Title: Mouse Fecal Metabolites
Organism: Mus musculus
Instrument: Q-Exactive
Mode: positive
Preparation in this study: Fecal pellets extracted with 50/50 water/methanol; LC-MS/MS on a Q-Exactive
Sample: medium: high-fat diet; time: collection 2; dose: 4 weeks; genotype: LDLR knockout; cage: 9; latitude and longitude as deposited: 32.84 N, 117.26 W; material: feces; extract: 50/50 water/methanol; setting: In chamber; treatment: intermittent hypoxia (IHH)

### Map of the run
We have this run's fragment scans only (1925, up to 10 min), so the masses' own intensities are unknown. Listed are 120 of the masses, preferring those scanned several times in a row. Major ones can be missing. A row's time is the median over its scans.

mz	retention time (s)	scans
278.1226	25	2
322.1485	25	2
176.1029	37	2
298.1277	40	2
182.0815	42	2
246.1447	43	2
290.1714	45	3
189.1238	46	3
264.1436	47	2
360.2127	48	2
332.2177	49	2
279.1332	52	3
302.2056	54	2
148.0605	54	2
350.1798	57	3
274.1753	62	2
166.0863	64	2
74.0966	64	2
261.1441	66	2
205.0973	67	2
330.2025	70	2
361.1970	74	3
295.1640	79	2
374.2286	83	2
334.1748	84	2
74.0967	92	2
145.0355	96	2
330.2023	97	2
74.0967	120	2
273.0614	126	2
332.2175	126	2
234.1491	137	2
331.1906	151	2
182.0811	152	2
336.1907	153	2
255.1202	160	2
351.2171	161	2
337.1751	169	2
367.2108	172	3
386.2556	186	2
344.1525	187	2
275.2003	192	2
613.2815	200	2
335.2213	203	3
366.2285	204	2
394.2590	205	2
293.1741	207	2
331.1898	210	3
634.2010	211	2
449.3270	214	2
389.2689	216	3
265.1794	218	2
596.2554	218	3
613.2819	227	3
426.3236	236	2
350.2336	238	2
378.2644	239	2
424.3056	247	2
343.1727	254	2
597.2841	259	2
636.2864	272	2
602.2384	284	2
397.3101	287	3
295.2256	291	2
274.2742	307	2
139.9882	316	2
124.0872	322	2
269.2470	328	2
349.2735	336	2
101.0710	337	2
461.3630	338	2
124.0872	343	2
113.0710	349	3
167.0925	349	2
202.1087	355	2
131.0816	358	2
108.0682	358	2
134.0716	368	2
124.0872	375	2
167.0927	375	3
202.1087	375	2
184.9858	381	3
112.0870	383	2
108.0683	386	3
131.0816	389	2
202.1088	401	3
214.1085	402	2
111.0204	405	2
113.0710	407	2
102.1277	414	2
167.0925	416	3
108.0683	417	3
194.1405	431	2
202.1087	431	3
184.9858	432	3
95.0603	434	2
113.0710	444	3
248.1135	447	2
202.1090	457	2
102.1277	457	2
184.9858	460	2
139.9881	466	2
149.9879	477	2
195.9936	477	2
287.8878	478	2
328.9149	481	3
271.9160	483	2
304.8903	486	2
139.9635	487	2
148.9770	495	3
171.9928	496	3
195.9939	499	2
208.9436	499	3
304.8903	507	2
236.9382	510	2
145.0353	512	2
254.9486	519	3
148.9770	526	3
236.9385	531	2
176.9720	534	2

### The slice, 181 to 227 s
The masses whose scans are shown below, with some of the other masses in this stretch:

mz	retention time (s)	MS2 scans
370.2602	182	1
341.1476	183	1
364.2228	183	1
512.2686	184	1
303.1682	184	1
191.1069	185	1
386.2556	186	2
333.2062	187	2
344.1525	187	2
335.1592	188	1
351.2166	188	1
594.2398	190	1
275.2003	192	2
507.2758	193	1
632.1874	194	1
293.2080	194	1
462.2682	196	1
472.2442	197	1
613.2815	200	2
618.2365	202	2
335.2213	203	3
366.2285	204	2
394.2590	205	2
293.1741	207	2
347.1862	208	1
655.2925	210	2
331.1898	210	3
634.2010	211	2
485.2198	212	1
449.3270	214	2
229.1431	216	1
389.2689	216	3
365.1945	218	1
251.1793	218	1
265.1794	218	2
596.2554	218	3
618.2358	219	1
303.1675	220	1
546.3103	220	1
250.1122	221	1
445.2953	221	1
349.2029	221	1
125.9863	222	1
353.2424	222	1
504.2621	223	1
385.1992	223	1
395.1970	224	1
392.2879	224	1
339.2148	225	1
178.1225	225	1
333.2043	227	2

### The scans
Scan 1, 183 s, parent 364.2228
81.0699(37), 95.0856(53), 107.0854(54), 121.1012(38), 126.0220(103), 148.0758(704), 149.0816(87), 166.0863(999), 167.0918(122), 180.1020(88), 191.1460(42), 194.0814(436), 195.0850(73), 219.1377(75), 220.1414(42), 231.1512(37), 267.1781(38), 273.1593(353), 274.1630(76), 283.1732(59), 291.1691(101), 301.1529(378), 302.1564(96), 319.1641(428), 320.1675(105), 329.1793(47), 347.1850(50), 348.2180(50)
Ion formula probably C19H30N3O4+. This scan alone may not settle the call. Estimated probability 0.72.
Peak formulas, by exact mass:
  95.0856 C7H11+
  107.0854 C8H11+
  148.0758 C9H10NO+
  166.0863 C9H12NO2+
  180.1020 C10H14NO2+
  194.0814 C10H12NO3+
  219.1377 C14H19O2+
  273.1593 C16H21N2O2+ (C3H9NO2 lost)
  291.1691 C16H23N2O3+ (C3H7NO lost)
  319.1641 C17H23N2O4+ (C2H7N lost)

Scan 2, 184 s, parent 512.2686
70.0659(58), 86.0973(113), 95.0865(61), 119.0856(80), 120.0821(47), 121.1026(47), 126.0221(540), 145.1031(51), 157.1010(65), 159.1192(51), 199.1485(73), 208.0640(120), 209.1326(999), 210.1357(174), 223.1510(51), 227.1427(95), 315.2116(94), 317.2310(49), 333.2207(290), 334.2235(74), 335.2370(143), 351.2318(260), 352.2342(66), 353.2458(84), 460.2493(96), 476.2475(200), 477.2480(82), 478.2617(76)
C26H42NO7S+; most likely C26H41NO7S as [M+H]+. No structure assigned. Estimated probability 0.74.
Peak formulas, by exact mass:
  70.0659 C4H8N+
  86.0973 C5H12N+
  95.0865 C7H11+
  119.0856 C9H11+
  126.0221 C2H8NO3S+
  157.1010 C12H13+
  199.1485 C15H19+
  208.0640 C7H14NO4S+
  209.1326 C16H17+
  223.1510 C14H23S+
  227.1427 C16H19O+
  315.2116 C24H27+
  333.2207 C24H29O+
  335.2370 C24H31O+
  351.2318 C24H31O2+
  353.2458 C24H33O2+
  476.2475 C26H38NO5S+ (2 H2O lost)
Chance of each structure for C26H41NO7S [M+H]+:
  CC(CCC(=O)NCCS(=O)(=O)O)C1CCC2C3C(O)CC4=CC(=O)CCC4(C)C3CC(O)C12C (in silico): 0.11
  not listed: 0.89

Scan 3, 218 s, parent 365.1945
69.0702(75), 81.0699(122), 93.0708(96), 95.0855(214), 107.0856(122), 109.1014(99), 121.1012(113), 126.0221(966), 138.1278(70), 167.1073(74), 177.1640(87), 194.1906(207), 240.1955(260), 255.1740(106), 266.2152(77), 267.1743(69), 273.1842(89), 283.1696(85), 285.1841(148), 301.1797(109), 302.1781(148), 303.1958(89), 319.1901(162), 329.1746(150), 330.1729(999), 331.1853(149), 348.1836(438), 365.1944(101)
Ion formula probably C20H29O6+. Much of the strong signal is not assigned to this ion.

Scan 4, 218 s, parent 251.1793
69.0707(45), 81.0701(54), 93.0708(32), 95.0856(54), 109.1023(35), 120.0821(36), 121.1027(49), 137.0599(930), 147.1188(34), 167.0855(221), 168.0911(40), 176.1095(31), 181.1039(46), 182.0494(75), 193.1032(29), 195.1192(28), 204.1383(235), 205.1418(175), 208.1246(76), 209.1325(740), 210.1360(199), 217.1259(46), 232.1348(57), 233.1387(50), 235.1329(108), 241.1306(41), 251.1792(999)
Precursor loses C3H6 to 209.1325. By mass alone: 95.0856 C7H11+, 81.0701 C6H9+. No formula scored well. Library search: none.

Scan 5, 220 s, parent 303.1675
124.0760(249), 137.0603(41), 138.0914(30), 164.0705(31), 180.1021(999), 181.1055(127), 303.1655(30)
C17H23N2O3+; most likely C17H22N2O3 as [M+H]+. No structure assigned. Estimated probability 0.73.
Peak formulas, by exact mass:
  124.0760 C7H10NO+
  137.0603 C8H9O2+
  180.1021 C10H14NO2+

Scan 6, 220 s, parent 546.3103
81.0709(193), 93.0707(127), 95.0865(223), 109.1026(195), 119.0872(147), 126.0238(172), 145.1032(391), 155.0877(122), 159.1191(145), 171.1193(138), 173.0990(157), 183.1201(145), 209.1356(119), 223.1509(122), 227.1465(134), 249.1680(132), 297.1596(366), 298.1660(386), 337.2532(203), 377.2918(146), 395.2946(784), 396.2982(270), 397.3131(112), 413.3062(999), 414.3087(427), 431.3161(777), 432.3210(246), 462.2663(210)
Ion formula probably C27H48NO8S+. Estimated probability 0.54.
Peak formulas, by exact mass:
  81.0709 C6H9+
  93.0707 C7H9+
  95.0865 C7H11+
  171.1193 C10H19S+
  173.0990 C9H17OS+
  183.1201 C11H19S+
  209.1356 C13H21S+
  223.1509 C14H23S+
  227.1465 C13H23OS+
  249.1680 C16H25S+
  298.1660 C15H24NO5+
  337.2532 C24H33O+
  377.2918 C20H41O6+
  397.3131 C24H45O2S+
  413.3062 C24H45O3S+
  462.2663 C26H40NO4S+

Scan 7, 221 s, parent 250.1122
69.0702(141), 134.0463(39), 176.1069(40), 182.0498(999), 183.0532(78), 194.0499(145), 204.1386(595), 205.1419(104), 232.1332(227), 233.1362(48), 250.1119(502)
[M+H]+ of C11H15N5S; best candidate, uncertain: N-(3-methylbut-2-enyl)-2-methylsulfanyl-7H-purin-6-amine, CSc1nc(NCC=C(C)C)c2[nH]cnc2n1. Estimated probability 0.69.
Peak formulas, by exact mass:
  69.0702 C5H9+
  182.0498 C6H8N5S+ (C5H8 lost)
  194.0499 C7H8N5S+ (C4H8 lost)
  250.1119 precursor
Chance of each structure for C11H15N5S [M+H]+:
  N-(3-methylbut-2-enyl)-2-methylsulfanyl-7H-purin-6-amine, CSc1nc(NCC=C(C)C)c2[nH]cnc2n1: 0.69
  not listed: 0.31

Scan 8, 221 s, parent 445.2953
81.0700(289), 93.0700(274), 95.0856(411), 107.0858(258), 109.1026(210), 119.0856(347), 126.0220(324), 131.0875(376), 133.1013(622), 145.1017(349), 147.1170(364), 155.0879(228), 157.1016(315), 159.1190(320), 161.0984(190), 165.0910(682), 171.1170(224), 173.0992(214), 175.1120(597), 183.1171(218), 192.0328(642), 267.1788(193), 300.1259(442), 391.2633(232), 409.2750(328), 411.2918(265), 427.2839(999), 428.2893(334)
Composition C27H41O5+; not identified further.

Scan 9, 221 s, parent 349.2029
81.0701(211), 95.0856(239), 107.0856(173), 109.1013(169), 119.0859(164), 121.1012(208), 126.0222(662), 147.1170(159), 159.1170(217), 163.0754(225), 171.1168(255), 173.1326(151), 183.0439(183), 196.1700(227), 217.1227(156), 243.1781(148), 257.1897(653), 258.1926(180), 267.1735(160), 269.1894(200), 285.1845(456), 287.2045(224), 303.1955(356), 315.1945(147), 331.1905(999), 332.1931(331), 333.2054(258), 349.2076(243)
C20H29O5+; most likely C20H28O5 as [M+H]+. No structure assigned. Estimated probability 0.87.
Peak formulas, by exact mass:
  81.0701 C6H9+
  95.0856 C7H11+
  107.0856 C8H11+
  109.1013 C8H13+
  119.0859 C9H11+
  121.1012 C9H13+
  147.1170 C11H15+
  159.1170 C12H15+
  163.0754 C10H11O2+
  171.1168 C13H15+
  173.1326 C13H17+
  183.0439 C12H7O2+
  217.1227 C14H17O2+
  257.1897 C18H25O+ (C2H4O4 lost)
  267.1735 C19H23O+
  269.1894 C19H25O+ (CH4O4 lost)
  285.1845 C19H25O2+ (CH2O2 + H2O lost)
  303.1955 C19H27O3+ (CH2O2 lost)
  331.1905 C20H27O4+ (H2O lost)

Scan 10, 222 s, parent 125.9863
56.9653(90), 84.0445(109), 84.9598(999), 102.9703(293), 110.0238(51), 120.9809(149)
Probably not a sample metabolite as such: calcium adduct ion, CaC3H4NO2+. Estimated probability 0.65.

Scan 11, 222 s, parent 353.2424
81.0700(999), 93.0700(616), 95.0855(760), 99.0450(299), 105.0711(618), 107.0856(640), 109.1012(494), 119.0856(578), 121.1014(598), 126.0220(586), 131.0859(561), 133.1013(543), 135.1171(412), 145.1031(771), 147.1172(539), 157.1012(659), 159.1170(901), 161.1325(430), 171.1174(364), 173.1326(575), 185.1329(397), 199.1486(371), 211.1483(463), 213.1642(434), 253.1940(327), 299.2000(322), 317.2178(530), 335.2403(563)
By mass alone: 173.1326 C13H17+, 161.1325 C12H17+, 159.1170 C12H15+, 147.1172 C11H15+, 135.1171 C10H15+, 133.1013 C10H13+, 131.0859 C10H11+, 121.1014 C9H13+, 119.0856 C9H11+, 109.1012 C8H13+, 107.0856 C8H11+, 99.0450 C5H7O2+, 95.0855 C7H11+, 93.0700 C7H9+, 81.0700 C6H9+. No formula scored well. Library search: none.

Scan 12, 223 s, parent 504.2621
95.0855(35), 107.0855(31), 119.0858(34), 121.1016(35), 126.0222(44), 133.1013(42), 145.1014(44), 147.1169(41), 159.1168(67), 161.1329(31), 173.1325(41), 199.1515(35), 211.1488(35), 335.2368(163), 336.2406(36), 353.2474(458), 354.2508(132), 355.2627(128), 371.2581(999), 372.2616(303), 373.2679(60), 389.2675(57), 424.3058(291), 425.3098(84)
Ion formula probably C24H42NO8S+.

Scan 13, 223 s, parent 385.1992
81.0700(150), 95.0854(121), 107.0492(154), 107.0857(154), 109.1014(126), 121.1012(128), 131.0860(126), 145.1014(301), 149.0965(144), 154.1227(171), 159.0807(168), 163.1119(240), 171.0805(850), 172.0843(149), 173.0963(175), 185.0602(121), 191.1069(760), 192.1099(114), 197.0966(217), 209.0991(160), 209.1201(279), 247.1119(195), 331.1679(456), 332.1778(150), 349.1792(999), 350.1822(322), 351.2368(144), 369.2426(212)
Ion formula probably C23H29O5+. Estimated probability 0.90.
Peak formulas, by exact mass:
  81.0700 C6H9+
  95.0854 C7H11+
  107.0492 C7H7O+
  107.0857 C8H11+
  109.1014 C8H13+
  121.1012 C9H13+
  131.0860 C10H11+
  145.1014 C11H13+
  149.0965 C10H13O+
  159.0807 C11H11O+
  163.1119 C11H15O+
  171.0805 C12H11O+
  173.0963 C12H13O+
  185.0602 C12H9O2+
  191.1069 C12H15O2+
  197.0966 C14H13O+
  331.1679 C23H23O2+ (3 H2O lost)
  332.1778 C23H24O2+•
  349.1792 C23H25O3+ (2 H2O lost)

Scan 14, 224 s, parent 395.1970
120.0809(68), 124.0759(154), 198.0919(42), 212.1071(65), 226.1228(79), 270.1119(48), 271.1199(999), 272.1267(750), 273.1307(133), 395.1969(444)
Ion formula probably C23H27N2O4+. Estimated probability 0.81.
Peak formulas, by exact mass:
  120.0809 C8H10N+
  124.0759 C7H10NO+
  198.0919 C13H12NO+
  212.1071 C14H14NO+
  226.1228 C15H16NO+
  270.1119 C16H16NO3+
  271.1199 C16H17NO3+•
  272.1267 C16H18NO3+
  395.1969 precursor

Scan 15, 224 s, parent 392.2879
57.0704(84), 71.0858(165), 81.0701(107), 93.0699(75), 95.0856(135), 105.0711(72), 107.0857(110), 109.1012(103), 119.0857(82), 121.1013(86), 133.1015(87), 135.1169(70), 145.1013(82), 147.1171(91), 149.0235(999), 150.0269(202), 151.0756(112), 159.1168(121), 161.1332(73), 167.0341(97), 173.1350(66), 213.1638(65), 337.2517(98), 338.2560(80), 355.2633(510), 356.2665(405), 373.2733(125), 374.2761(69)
Composition C24H39O4+; not identified further. The selected precursor is its M+1 isotope peak. Estimated probability 0.97.

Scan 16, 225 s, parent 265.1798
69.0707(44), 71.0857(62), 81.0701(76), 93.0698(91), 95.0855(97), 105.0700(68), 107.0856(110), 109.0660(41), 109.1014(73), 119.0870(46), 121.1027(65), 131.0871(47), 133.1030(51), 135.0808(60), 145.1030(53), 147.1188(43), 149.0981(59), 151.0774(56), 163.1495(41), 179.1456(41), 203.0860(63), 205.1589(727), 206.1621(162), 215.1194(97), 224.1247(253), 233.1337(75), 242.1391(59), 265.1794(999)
Composition C16H25O3+; not identified further. This scan alone may not settle the call. Estimated probability 0.98.
Peak formulas, by exact mass:
  69.0707 C5H9+
  71.0857 C5H11+
  81.0701 C6H9+
  93.0698 C7H9+
  95.0855 C7H11+
  105.0700 C8H9+
  107.0856 C8H11+
  109.1014 C8H13+
  135.0808 C9H11O+
  205.1589 C14H21O+ (C2H4O2 lost)
  265.1794 precursor

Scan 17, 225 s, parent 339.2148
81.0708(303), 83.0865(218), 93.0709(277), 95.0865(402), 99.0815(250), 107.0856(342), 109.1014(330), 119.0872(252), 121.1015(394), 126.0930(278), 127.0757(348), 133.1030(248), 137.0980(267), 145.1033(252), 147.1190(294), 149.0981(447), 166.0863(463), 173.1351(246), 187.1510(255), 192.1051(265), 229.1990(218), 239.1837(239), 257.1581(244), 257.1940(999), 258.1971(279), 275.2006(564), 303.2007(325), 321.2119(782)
Ion formula probably C19H31O5+. This ion alone may not settle the call. Much of the strong signal is not assigned to this ion.

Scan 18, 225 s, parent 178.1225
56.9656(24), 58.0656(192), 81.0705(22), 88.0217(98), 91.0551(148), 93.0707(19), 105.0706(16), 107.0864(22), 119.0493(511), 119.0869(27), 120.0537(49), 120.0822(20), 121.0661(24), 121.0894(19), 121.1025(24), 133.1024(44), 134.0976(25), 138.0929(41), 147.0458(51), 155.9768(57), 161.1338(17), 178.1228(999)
Composition C11H16NO+; not identified further. This scan alone may not settle the call. Estimated probability 0.98.
Peak formulas, by exact mass:
  58.0656 C3H8N+
  81.0705 C6H9+ (C5H7NO lost)
  91.0551 C7H7+ (C4H9NO lost)
  107.0864 C8H11+ (C3H5NO lost)
  119.0493 C8H7O+ (C3H9N lost)
  178.1228 precursor
Chance of each structure for C11H16NO [M]+:
  (2-formylphenyl)methyl-trimethylazanium, C[N+](C)(C)Cc1ccccc1C=O: 0.14
  trimethyl(phenacyl)azanium, C[N+](C)(C)CC(=O)c1ccccc1: 0.08
  (3-formylphenyl)methyl-trimethylazanium, C[N+](C)(C)Cc1cccc(C=O)c1: 0.05
  not listed: 0.73

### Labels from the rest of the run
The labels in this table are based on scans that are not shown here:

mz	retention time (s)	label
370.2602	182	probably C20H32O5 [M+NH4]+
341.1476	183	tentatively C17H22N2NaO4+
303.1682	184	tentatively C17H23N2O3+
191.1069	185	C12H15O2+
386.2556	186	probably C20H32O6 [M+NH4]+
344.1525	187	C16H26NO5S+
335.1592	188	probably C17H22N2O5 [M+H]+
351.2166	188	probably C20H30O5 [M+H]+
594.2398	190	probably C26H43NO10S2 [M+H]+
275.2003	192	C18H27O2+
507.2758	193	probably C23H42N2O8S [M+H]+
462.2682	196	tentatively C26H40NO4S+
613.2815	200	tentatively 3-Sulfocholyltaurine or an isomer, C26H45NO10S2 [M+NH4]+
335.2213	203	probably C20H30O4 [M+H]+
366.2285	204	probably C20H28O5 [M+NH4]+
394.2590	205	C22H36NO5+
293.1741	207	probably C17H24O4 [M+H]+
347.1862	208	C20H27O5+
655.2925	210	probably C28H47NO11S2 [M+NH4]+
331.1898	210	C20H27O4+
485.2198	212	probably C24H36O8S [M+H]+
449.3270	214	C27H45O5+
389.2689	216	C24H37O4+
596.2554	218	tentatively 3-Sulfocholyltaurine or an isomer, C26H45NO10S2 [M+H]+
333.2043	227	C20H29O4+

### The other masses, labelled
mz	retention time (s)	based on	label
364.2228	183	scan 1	tentatively C19H30N3O4+
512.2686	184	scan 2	probably C26H41NO7S [M+H]+
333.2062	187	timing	probably [M+H-H2O]+ of the molecule that gives 351.2166 (C20H30O5)
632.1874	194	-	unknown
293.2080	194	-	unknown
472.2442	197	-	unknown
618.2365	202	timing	probably [M+Na]+ of the molecule that gives 613.2815 (tentatively 3-Sulfocholyltaurine or an isomer)
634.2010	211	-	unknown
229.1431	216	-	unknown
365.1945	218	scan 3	tentatively C20H29O6+ (the spectrum may be mixed)
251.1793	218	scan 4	unknown
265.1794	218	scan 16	probably C16H25O3+
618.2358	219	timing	probably [M+Na]+ of the molecule that gives 596.2554 (tentatively 3-Sulfocholyltaurine or an isomer)
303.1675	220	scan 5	probably C17H22N2O3 [M+H]+
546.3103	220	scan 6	tentatively C27H48NO8S+
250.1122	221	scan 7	tentatively N-(3-methylbut-2-enyl)-2-methylsulfanyl-7H-purin-6-amine, C11H15N5S [M+H]+
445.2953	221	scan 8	probably C27H41O5+
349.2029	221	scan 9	probably C20H28O5 [M+H]+
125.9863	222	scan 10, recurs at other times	probably a calcium adduct ion (perhaps background, or a peak's tail)
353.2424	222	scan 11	unknown
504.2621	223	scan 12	tentatively C24H42NO8S+
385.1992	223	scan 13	tentatively C23H29O5+
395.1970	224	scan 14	tentatively C23H27N2O4+
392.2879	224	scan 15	perhaps an isotope peak of C24H39O4+
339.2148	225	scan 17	tentatively C19H31O5+ (the spectrum may be mixed)
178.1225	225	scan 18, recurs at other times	probably C11H16NO+ (perhaps background, or a peak's tail)

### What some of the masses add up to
- At 188 s, 2 masses probably come from one molecule, C20H30O5: 351.2166 [M+H]+ and 333.2062 [M+H-H2O]+.
- At 200 s, 2 masses probably come from one molecule, tentatively 3-Sulfocholyltaurine or an isomer (C26H45NO10S2): 613.2815 [M+NH4]+ and 618.2365 [M+Na]+.
- At 218 s, 2 masses probably come from one molecule, tentatively 3-Sulfocholyltaurine or an isomer (C26H45NO10S2): 596.2554 [M+H]+ and 618.2358 [M+Na]+.